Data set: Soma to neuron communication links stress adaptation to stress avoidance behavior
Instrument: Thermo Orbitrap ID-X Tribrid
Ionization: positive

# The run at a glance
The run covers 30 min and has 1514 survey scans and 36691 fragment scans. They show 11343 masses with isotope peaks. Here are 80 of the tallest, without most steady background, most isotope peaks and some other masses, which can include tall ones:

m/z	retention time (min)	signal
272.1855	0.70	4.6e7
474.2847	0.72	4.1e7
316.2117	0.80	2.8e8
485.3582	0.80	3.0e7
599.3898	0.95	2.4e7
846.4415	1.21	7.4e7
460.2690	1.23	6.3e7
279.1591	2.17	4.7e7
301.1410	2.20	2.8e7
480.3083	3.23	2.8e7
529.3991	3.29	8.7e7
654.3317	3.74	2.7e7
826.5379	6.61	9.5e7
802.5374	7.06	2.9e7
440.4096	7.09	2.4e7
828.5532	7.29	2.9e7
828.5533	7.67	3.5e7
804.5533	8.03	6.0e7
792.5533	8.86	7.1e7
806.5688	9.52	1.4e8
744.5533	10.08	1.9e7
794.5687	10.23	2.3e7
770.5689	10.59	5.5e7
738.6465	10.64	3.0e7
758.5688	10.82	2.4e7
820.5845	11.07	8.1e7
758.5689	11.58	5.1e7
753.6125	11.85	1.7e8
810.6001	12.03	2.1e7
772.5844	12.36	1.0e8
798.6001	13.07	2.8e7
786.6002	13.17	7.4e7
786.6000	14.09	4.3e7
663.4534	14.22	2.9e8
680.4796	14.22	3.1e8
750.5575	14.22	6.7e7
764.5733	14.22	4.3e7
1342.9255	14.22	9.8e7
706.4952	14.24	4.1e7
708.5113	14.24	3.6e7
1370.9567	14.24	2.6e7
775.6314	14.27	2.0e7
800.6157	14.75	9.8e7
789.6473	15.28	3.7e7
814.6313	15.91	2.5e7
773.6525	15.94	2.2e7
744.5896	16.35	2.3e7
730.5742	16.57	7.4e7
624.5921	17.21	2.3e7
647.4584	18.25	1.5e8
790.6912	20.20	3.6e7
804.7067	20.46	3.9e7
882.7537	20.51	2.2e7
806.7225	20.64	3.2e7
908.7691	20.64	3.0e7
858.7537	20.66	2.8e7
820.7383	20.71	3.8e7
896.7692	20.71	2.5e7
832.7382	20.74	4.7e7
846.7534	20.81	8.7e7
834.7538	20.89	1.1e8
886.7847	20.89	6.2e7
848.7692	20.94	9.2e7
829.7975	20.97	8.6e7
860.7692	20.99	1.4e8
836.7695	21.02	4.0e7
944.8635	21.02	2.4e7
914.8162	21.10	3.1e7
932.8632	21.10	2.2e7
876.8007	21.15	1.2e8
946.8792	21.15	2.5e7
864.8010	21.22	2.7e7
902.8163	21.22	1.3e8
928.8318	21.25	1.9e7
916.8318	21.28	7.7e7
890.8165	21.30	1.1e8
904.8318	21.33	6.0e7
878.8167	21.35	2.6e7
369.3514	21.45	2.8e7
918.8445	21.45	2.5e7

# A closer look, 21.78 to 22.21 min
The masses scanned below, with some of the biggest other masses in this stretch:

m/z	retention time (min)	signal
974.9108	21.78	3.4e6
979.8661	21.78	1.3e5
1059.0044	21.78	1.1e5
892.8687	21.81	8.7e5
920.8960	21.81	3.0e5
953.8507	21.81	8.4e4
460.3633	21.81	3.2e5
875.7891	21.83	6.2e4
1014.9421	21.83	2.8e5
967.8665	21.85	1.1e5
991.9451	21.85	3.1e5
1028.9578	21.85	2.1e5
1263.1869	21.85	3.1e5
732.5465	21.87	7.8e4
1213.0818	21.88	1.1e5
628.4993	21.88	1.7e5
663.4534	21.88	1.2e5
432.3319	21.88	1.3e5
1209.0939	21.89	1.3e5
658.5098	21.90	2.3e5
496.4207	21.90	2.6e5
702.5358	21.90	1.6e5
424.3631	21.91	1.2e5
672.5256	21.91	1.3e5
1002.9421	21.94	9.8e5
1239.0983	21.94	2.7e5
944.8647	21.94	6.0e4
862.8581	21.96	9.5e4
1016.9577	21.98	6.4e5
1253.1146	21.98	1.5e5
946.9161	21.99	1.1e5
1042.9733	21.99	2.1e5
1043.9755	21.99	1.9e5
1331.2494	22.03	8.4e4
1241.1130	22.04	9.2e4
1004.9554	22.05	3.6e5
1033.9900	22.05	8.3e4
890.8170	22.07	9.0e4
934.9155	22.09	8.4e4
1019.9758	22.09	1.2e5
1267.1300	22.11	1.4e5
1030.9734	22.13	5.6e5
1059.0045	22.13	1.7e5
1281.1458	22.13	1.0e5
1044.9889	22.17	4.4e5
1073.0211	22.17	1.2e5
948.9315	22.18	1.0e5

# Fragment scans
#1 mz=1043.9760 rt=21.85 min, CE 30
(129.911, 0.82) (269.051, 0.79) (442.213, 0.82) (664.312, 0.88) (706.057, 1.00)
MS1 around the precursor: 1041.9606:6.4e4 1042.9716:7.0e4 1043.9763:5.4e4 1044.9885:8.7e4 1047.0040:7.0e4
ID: Best ion formula, uncertain: C67H128NO6+. The selected precursor is its M+1 isotope peak.

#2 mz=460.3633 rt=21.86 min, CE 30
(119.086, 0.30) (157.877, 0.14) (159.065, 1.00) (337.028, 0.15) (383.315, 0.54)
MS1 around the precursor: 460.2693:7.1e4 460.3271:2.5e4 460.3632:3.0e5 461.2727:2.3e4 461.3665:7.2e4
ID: Best ion formula, uncertain: C25H50NO6+.
Peaks: 119.086 C9H11+; 159.065 C7H11O4+; 383.315 C23H43O4+

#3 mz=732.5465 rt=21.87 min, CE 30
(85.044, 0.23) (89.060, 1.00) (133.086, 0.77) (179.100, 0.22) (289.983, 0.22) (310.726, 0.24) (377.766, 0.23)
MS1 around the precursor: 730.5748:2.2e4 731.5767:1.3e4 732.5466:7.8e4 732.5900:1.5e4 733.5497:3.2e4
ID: C36H78NO13+; most likely C36H74O13 as [M+NH4]+. No structure assigned. Estimated probability 0.73.
Possible structures for C36H74O13 [M+NH4]+ (probability): CCCCCCCCCCCCOCCOCCOCCOCCOCCOCCOCCOCCOCCOCCOCCOCCO, p=0.22; CCCCCCOCCOCCOCCOCCOCCOCCOCCOCCOCCOCCOCCOCCOCCCCCC, p=0.03; CCCCCCCOCCOCCOCCOCCOCCOCCOCCOCCOCCOCCOCCOCCOCCCCC, p=0.03; not listed, p=0.72
Peaks: 89.060 C4H9O2+; 133.086 C6H13O3+

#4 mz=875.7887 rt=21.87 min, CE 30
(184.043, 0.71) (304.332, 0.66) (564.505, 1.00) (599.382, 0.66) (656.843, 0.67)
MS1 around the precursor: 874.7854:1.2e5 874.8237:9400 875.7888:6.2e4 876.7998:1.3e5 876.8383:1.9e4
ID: Best ion formula, uncertain: C55H104NO6+. The selected precursor is its M+1 isotope peak.

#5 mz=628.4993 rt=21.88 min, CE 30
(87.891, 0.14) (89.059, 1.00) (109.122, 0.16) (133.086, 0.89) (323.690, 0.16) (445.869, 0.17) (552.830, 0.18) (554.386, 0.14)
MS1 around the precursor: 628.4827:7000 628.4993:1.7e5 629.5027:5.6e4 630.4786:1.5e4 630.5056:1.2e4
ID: C32H70NO10+; most likely C32H66O10 as [M+NH4]+. No structure assigned. Estimated probability 0.72.
Possible structures for C32H66O10 [M+NH4]+ (probability): CCCCCCCCCCCCCCOCCOCCOCCOCCOCCOCCOCCOCCOCCO, p=0.24; CCCCCCCCOCCOCCOCCOCCOCCOCCOCCOCCOCCOCCCCCC, p=0.05; CCCCCCCOCCOCCOCCOCCOCCOCCOCCOCCOCCOCCCCCCC, p=0.04; not listed, p=0.67
Peaks: 89.059 C4H9O2+; 133.086 C6H13O3+

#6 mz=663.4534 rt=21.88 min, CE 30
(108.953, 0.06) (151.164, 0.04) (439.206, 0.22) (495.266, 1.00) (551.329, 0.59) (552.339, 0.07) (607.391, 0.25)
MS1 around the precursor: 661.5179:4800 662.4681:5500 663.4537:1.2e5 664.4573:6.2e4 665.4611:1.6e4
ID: [M+H]+ of C42H63O4P, probably Tris(2,4-di-tert-butylphenyl)phosphate, CC(C)(C)c1ccc(OP(=O)(Oc2ccc(C(C)(C)C)cc2C(C)(C)C)Oc2ccc(C(C)(C)C)cc2C(C)(C)C)c(C(C)(C)C)c1. Estimated probability 0.80. Class: Organic phosphoric acids and derivatives.
Possible structures for C42H63O4P [M+H]+ (probability): Tris(2,4-di-tert-butylphenyl)phosphate, CC(C)(C)c1ccc(OP(=O)(Oc2ccc(C(C)(C)C)cc2C(C)(C)C)Oc2ccc(C(C)(C)C)cc2C(C)(C)C)c(C(C)(C)C)c1, p=0.80; tris(3,5-ditert-butylphenyl) phosphate, CC(C)(C)c1cc(OP(=O)(Oc2cc(C(C)(C)C)cc(C(C)(C)C)c2)Oc2cc(C(C)(C)C)cc(C(C)(C)C)c2)cc(C(C)(C)C)c1, p=0.04; not listed, p=0.16
Peaks: 495.266 C30H40O4P+; 607.391 C38H56O4P+

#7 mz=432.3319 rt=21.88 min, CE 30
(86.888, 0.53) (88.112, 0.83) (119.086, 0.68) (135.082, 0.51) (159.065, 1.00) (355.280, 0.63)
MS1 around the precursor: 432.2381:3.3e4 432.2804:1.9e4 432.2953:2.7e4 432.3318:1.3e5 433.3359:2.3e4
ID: Composition C23H46NO6+; not identified further. A better scan would help confirm this. Estimated probability 0.96.
Peaks: 119.086 C9H11+; 159.065 C7H11O4+

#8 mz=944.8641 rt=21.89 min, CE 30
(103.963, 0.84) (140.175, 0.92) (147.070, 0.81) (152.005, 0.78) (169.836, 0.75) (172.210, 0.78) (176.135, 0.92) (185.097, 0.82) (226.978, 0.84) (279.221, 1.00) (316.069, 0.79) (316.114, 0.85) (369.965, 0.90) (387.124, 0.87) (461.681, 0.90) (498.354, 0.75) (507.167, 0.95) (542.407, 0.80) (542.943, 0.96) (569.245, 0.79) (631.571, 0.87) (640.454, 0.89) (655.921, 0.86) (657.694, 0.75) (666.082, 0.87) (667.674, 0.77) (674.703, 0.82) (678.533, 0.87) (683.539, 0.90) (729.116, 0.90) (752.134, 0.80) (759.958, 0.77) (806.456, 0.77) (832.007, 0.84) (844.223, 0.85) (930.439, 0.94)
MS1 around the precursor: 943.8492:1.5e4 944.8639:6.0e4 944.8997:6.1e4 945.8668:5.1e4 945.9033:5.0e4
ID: Best ion formula, uncertain: C60H114NO6+. Much of the strong signal is not assigned to this ion. The spectrum may be mixed.

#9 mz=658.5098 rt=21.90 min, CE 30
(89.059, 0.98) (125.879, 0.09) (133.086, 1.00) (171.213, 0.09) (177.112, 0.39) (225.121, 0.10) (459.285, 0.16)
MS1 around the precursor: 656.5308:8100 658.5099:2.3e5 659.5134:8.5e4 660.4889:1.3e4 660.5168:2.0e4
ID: C33H72NO11+; most likely C33H68O11 as [M+NH4]+. No structure assigned. Estimated probability 0.77. Class: Organooxygen compounds.
Possible structures for C33H68O11 [M+NH4]+ (probability): C13-Alcohol-10-ethoxylate, CCCCCCCCCCCCCOCCOCCOCCOCCOCCOCCOCCOCCOCCOCCO, p=0.23; CCCCCCCCCCCC(C)OCCOCCOCCOCCOCCOCCOCCOCCOCCOCCO, p=0.20; CC(C)CCCCCCCCCCOCCOCCOCCOCCOCCOCCOCCOCCOCCOCCO, p=0.05; not listed, p=0.52
Peaks: 89.059 C4H9O2+; 133.086 C6H13O3+; 177.112 C8H17O4+

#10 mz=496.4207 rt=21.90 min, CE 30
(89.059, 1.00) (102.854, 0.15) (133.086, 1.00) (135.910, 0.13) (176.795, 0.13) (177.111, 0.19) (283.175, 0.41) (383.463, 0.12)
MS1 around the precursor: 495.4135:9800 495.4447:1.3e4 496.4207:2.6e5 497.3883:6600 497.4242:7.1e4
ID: C26H58NO7+; most likely C26H54O7 as [M+NH4]+. No structure assigned. Estimated probability 0.89.
Peaks: 283.175 C12H27O7+

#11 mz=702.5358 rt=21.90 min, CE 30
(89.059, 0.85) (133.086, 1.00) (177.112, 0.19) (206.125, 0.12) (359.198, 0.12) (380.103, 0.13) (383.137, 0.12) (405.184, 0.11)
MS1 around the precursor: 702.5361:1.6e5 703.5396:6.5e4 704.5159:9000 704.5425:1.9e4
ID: C35H76NO12+; most likely C35H72O12 as [M+NH4]+. No structure assigned. Estimated probability 0.82. Class: Organooxygen compounds.
Possible structures for C35H72O12 [M+NH4]+ (probability): CCCCCCCCCCCCCOCCOCCOCCOCCOCCOCCOCCOCCOCCOCCOCCO, p=0.46; CC(C)CCCCCCCCCCOCCOCCOCCOCCOCCOCCOCCOCCOCCOCCOCCO, p=0.04; not listed, p=0.50
Peaks: 89.059 C4H9O2+; 133.086 C6H13O3+; 177.112 C8H17O4+

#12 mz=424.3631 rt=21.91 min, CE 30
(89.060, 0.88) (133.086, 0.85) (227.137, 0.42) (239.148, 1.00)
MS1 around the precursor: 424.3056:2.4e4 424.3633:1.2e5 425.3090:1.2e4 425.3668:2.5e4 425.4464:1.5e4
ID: [M+NH4]+ of C22H46O6; a weak lead is Laureth-5, CCCCCCCCCCCCOCCOCCOCCOCCOCCO or something close to it. Estimated probability 0.65. Class: Organooxygen compounds.
Peaks: 239.148 C10H23O6+

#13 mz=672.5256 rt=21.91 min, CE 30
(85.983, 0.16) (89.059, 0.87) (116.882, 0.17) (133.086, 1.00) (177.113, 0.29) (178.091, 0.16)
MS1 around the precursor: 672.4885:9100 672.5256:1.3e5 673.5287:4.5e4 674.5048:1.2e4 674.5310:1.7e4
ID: C34H74NO11+; most likely C34H70O11 as [M+NH4]+. No structure assigned. Estimated probability 0.88. Class: Organooxygen compounds.
Possible structures for C34H70O11 [M+NH4]+ (probability): CCCCCCCCCCCCCCOCCOCCOCCOCCOCCOCCOCCOCCOCCOCCO, p=0.28; CCCCCCCCCCCCC(C)OCCOCCOCCOCCOCCOCCOCCOCCOCCOCCO (in silico), p=0.05; not listed, p=0.67
Peaks: 89.059 C4H9O2+; 133.086 C6H13O3+; 177.113 C8H17O4+

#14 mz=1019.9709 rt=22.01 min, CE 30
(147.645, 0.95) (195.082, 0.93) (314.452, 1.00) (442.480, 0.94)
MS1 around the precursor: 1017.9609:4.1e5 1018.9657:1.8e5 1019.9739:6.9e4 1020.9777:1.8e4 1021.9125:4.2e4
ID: Best ion formula, uncertain: C64H127N2O6+. Another ion of the same compound would help confirm this. Much of the strong signal is not assigned to this ion.

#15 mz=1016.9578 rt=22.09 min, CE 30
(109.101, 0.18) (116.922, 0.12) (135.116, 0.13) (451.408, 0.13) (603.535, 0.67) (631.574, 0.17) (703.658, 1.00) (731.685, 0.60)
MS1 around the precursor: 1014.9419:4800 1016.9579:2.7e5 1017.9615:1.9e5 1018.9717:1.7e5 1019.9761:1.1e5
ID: Best ion formula, uncertain: C65H126NO6+.
Peaks: 109.101 C8H13+; 135.116 C10H15+; 603.535 C39H71O4+; 703.658 C46H87O4+

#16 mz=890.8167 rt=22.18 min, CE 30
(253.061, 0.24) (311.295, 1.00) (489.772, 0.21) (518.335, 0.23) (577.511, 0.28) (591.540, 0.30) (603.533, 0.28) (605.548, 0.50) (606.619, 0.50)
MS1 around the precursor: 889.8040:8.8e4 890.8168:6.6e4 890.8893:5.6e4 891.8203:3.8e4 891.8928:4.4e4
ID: Composition C56H108NO6+; not identified further. Estimated probability 0.92. Class: Glycerolipids.
Peaks: 311.295 C20H39O2+; 603.533 C39H71O4+; 605.548 C39H73O4+; 606.619 C40H80NO2+

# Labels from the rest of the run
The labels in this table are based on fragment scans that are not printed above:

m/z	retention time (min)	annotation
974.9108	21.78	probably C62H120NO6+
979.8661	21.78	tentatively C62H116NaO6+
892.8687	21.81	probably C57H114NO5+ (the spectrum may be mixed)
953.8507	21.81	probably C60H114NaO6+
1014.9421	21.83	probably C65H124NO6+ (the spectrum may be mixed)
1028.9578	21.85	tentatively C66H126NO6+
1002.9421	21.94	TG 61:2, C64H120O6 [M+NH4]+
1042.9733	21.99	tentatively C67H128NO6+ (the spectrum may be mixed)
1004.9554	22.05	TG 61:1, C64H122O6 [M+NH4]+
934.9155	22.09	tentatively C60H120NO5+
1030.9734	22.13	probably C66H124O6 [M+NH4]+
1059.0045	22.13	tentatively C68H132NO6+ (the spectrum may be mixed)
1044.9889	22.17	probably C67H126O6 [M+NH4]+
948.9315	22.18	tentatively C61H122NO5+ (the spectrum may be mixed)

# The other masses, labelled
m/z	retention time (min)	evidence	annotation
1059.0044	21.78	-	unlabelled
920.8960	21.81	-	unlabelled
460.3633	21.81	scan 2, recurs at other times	tentatively C25H50NO6+ (perhaps background, or a peak's tail)
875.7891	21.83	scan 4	perhaps an isotope peak of C55H104NO6+
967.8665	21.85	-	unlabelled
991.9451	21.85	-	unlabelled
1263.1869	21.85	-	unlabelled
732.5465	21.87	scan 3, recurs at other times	probably C36H74O13 [M+NH4]+ (perhaps background, or a peak's tail)
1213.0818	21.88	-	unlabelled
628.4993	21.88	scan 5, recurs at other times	probably C32H66O10 [M+NH4]+ (perhaps background, or a peak's tail)
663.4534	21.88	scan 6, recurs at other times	likely Tris(2,4-di-tert-butylphenyl)phosphate, C42H63O4P [M+H]+, usually a lab contaminant (perhaps background, or a peak's tail)
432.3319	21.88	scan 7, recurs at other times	probably C23H46NO6+ (perhaps background, or a peak's tail)
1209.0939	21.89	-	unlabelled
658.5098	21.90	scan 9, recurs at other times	probably C33H68O11 [M+NH4]+ (perhaps background, or a peak's tail)
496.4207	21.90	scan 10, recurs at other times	probably C26H54O7 [M+NH4]+ (perhaps background, or a peak's tail)
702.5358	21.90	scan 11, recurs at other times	probably C35H72O12 [M+NH4]+ (perhaps background, or a peak's tail)
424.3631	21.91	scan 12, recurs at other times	tentatively Laureth-5 or an isomer, C22H46O6 [M+NH4]+, usually a lab contaminant (perhaps background, or a peak's tail)
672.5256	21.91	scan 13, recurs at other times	probably C34H70O11 [M+NH4]+ (perhaps background, or a peak's tail)
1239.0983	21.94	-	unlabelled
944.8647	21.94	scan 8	tentatively C60H114NO6+ (the spectrum may be mixed)
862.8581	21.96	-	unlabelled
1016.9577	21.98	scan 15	tentatively C65H126NO6+
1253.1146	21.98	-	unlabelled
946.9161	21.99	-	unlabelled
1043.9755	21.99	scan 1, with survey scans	probably an isotope peak of 1042.9733
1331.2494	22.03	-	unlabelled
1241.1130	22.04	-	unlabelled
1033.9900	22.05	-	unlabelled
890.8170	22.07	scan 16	C56H108NO6+
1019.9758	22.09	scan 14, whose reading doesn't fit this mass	unlabelled
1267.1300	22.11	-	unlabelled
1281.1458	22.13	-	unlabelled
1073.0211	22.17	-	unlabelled